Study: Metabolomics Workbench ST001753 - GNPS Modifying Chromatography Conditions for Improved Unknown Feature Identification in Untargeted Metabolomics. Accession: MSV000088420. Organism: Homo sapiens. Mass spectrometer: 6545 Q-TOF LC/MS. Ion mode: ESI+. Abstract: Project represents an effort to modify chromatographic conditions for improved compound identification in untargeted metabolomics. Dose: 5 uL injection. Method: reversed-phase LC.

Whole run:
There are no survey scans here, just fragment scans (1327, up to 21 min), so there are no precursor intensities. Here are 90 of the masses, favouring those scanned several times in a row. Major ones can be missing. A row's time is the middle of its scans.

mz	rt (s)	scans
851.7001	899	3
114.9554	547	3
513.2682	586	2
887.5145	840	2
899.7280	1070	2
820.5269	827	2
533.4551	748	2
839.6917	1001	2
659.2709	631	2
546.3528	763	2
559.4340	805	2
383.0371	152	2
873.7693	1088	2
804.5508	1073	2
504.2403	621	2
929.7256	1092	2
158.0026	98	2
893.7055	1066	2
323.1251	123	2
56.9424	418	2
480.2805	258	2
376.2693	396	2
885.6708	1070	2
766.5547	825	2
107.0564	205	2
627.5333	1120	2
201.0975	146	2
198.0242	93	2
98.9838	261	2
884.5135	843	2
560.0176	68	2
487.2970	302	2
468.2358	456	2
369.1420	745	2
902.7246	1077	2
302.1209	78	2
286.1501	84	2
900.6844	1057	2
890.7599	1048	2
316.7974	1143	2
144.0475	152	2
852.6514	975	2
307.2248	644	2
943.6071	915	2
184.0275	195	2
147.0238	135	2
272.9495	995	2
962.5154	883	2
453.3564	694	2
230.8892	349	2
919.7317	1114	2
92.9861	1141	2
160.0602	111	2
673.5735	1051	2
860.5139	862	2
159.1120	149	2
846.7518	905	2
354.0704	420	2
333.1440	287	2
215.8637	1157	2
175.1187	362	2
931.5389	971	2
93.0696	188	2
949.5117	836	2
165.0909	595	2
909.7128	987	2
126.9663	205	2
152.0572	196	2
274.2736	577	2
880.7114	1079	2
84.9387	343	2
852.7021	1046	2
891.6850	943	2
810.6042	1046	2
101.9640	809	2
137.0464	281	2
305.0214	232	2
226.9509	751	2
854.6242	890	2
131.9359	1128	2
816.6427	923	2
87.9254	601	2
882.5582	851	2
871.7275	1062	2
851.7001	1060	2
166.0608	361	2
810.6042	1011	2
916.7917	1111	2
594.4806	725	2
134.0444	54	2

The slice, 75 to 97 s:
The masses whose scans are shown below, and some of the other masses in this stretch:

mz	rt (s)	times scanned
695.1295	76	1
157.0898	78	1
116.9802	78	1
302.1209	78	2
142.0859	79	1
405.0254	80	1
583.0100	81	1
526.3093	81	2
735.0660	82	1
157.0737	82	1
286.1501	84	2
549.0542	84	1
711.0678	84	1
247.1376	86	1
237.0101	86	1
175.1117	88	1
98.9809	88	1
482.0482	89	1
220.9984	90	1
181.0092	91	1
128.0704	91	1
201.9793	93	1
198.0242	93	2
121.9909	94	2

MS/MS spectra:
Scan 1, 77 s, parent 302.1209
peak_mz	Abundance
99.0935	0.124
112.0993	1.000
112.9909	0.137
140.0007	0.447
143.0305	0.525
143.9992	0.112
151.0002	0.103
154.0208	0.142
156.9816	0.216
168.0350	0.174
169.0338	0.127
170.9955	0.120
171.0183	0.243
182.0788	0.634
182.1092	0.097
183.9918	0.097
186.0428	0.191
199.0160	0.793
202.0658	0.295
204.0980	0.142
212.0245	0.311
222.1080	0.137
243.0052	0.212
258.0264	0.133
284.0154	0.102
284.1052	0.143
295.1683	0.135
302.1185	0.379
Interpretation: Best ion formula, uncertain: C11H21NNaO7+. This ion alone may not settle the call. Some main peaks are unassigned, so the spectrum may be mixed.

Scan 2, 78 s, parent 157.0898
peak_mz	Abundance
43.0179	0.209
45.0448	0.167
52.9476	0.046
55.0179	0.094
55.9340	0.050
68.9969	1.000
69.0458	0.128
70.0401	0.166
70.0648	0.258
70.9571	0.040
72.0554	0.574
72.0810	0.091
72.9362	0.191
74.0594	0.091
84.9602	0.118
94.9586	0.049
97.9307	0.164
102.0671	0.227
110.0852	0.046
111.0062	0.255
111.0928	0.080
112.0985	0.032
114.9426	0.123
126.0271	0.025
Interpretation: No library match. No confident formula.

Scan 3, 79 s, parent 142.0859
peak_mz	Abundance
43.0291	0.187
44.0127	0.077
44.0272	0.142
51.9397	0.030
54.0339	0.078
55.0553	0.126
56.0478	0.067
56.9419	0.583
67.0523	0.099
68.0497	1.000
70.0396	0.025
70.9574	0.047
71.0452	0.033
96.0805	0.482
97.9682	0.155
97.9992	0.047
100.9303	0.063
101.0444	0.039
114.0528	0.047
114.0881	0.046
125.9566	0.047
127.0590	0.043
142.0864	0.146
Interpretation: Likely formula C7H11NO2 ([M+H]+, ion C7H12NO2+). Class: Carboxylic acids and derivatives.
Assigned peaks: 44.0127: CH2NO+ (C6H10O lost); 54.0339: C3H4N+ (C4H8O2 lost); 55.0553: C4H7+ (C3H5NO2 lost); 68.0497: C4H6N+ (C3H6O2 lost); 96.0805: C6H10N+ (CH2O2 lost); 142.0864: C7H12NO2+ (precursor)

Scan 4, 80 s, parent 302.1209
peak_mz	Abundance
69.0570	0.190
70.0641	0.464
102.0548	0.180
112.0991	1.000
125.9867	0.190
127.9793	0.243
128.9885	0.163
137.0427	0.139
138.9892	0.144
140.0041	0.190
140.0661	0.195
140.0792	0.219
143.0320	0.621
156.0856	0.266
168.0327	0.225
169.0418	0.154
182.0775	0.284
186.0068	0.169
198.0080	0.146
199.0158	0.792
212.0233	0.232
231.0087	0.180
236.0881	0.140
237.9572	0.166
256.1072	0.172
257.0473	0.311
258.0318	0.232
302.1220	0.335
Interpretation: Ion formula C11H21NNaO7+; adduct and structure open. This ion alone may not settle the call. Some main peaks are unassigned, so the spectrum may be mixed.

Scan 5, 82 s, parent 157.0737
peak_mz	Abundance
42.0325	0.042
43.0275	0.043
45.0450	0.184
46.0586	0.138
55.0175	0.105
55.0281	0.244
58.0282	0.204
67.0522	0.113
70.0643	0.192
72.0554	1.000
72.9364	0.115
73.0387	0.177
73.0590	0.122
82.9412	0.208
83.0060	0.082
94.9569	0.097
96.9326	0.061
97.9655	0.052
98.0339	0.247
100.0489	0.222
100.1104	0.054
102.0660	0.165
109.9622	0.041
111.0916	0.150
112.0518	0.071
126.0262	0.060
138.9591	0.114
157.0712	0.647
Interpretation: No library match. No confident formula. Fragments with one fitting formula: 55.0281 C2H3N2+.

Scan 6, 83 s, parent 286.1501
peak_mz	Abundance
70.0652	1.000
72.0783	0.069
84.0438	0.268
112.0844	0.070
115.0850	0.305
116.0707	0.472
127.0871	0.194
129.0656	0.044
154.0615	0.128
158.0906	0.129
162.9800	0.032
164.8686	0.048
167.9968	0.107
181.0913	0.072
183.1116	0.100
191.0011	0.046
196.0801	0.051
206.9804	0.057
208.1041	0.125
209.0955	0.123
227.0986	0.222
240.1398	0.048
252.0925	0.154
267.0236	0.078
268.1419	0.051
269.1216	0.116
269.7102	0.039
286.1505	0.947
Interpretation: Likely formula C11H19N5O4 ([M+H]+, ion C11H20N5O4+). Class: Carboxylic acids and derivatives.
Candidates for C11H19N5O4 [M+H]+, with the chance of each: NC(N)=NCCCC(NC(=O)C1CCC(=O)N1)C(=O)O (0.16); not listed (0.84)
Assigned peaks: 70.0652: C4H8N+; 84.0438: C4H6NO+; 116.0707: C5H10NO2+; 127.0871: C6H11N2O+; 129.0656: C5H9N2O2+; 154.0615: C6H8N3O2+; 183.1116: C9H15N2O2+; 208.1041: C5H14N5O4+ (C6H6 lost); 268.1419: C11H18N5O3+ (H2O lost); 286.1505: C11H20N5O4+ (precursor)

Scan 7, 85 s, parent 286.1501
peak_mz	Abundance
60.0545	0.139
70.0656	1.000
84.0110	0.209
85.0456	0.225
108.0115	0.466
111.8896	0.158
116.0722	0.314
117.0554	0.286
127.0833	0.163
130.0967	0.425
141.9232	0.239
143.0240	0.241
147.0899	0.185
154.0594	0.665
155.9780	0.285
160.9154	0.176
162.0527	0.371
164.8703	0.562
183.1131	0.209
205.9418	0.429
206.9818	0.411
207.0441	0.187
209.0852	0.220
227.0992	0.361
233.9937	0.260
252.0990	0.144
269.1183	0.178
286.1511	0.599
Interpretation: Ion formula C11H20N5O4+; adduct and structure open. This scan alone may not settle the call. Some main peaks are unassigned, so the spectrum may be mixed.

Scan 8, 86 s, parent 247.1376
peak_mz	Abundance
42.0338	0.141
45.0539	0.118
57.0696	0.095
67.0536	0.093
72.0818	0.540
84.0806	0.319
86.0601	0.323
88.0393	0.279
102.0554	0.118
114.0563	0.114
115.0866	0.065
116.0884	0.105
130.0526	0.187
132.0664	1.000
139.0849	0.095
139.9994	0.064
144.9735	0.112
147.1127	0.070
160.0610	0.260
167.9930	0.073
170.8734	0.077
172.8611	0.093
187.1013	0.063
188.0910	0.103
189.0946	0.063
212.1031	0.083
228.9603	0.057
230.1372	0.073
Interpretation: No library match. No confident formula. Fragments with one fitting formula: 67.0536 C5H7+, 57.0696 C4H9+, 42.0338 C2H4N+.

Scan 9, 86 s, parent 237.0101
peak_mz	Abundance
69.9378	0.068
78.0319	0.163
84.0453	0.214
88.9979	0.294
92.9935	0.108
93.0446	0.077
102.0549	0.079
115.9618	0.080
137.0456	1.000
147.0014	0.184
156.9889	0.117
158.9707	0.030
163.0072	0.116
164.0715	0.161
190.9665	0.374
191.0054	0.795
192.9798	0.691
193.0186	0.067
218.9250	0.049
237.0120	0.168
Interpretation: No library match. No confident formula. Mass differences fit CH2O2 to 191.0054.

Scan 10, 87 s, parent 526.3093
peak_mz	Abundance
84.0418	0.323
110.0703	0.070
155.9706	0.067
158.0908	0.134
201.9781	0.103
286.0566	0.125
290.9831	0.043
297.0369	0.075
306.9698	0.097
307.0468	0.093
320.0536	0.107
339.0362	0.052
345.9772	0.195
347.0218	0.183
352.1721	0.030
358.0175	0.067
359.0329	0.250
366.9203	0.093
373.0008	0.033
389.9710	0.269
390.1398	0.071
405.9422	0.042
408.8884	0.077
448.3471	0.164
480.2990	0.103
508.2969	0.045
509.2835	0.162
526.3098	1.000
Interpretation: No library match. No confident formula. Mass differences fit NH3 to 509.2835, H2O to 508.2969.

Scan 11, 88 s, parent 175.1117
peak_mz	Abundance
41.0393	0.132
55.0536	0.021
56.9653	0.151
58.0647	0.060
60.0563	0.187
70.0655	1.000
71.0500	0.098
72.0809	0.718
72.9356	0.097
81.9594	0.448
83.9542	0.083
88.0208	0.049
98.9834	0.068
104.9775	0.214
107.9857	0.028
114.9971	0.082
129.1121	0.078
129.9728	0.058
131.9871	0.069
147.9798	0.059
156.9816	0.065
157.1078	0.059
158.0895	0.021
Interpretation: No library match. No confident formula. Fragments with one fitting formula: 71.0500 C4H7O+, 41.0393 C3H5+.

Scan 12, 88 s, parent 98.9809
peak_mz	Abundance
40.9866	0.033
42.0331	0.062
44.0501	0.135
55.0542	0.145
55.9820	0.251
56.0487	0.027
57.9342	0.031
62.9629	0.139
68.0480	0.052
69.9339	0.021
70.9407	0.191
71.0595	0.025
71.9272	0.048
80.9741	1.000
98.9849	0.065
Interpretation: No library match. No confident formula.

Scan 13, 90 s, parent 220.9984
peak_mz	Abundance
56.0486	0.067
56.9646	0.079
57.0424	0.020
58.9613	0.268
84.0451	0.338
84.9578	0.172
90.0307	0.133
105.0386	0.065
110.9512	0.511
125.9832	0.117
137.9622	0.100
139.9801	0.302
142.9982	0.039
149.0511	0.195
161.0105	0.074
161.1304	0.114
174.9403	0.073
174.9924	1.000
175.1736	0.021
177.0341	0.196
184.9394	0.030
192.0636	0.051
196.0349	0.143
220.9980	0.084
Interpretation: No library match. No confident formula. Mass differences fit CH2O2 to 174.9924. Fragments with one fitting formula: 84.0451 C4H6NO+. Commonly read as 84.0451 (glutamate or glutamine fragment), though other structures fit.

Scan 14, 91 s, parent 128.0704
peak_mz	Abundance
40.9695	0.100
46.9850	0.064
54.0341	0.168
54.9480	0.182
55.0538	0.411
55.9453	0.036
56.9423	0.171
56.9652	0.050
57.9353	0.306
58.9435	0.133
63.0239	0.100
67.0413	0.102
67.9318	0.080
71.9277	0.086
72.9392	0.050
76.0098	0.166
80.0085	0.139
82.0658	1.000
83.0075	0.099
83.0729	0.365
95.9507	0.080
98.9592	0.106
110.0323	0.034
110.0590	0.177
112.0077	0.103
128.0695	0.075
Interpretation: Likely formula C6H9NO2 ([M+H]+, ion C6H10NO2+).
Assigned peaks: 54.0341: C3H4N+ (C3H6O2 lost); 55.0538: C4H7+ (C2H3NO2 lost); 63.0239: C5H3+; 82.0658: C5H8N+ (CH2O2 lost); 110.0590: C6H8NO+ (H2O lost); 128.0695: C6H10NO2+ (precursor)

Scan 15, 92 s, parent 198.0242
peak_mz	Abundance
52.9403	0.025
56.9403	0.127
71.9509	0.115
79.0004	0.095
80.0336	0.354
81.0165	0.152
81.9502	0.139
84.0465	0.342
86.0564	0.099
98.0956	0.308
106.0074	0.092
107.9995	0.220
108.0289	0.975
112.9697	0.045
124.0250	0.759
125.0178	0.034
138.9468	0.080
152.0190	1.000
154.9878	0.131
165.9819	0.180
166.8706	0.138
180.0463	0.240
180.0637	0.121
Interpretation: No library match. No confident formula. Mass differences fit CH2O2 to 152.0190.

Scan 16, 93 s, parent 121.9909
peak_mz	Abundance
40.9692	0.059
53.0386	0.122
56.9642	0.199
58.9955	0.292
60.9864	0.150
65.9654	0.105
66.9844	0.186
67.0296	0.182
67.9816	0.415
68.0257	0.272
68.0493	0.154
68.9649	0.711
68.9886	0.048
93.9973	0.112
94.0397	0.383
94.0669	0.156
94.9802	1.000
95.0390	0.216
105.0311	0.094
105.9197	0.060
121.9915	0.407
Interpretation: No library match. No confident formula. Mass differences fit HCN to 94.9802.

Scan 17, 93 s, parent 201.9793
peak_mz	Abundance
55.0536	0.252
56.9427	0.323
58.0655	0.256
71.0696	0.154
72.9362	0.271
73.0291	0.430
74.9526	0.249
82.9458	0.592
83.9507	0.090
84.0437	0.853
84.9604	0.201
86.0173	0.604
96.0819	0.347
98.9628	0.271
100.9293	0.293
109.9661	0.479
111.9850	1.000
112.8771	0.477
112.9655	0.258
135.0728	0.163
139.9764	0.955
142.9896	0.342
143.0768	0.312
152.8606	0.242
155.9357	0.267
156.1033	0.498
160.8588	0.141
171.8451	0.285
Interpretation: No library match. No confident formula. Mass differences fit C5H7NO3 to 72.9362.

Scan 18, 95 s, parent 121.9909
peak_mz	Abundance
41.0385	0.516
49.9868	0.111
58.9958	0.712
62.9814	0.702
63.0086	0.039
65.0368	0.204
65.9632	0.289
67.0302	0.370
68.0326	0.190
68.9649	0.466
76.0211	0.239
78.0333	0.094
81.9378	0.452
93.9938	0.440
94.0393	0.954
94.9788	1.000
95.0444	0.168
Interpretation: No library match. No confident formula. Mass differences fit HCN to 94.9788.

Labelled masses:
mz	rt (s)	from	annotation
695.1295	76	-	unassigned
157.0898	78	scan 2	unassigned
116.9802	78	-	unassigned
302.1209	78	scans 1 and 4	tentatively C11H21NNaO7+ (the spectrum may be mixed)
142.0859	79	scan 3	probably C7H11NO2 [M+H]+
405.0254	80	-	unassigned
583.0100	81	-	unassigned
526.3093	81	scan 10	unassigned
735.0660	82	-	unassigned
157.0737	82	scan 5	unassigned
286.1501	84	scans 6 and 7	probably C11H19N5O4 [M+H]+
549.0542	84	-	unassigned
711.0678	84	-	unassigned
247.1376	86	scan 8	unassigned
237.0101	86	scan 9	unassigned
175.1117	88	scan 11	unassigned
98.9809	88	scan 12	unassigned
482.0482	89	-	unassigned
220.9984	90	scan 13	unassigned
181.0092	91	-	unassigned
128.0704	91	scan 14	probably C6H9NO2 [M+H]+
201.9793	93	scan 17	unassigned
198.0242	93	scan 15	unassigned
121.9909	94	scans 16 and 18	unassigned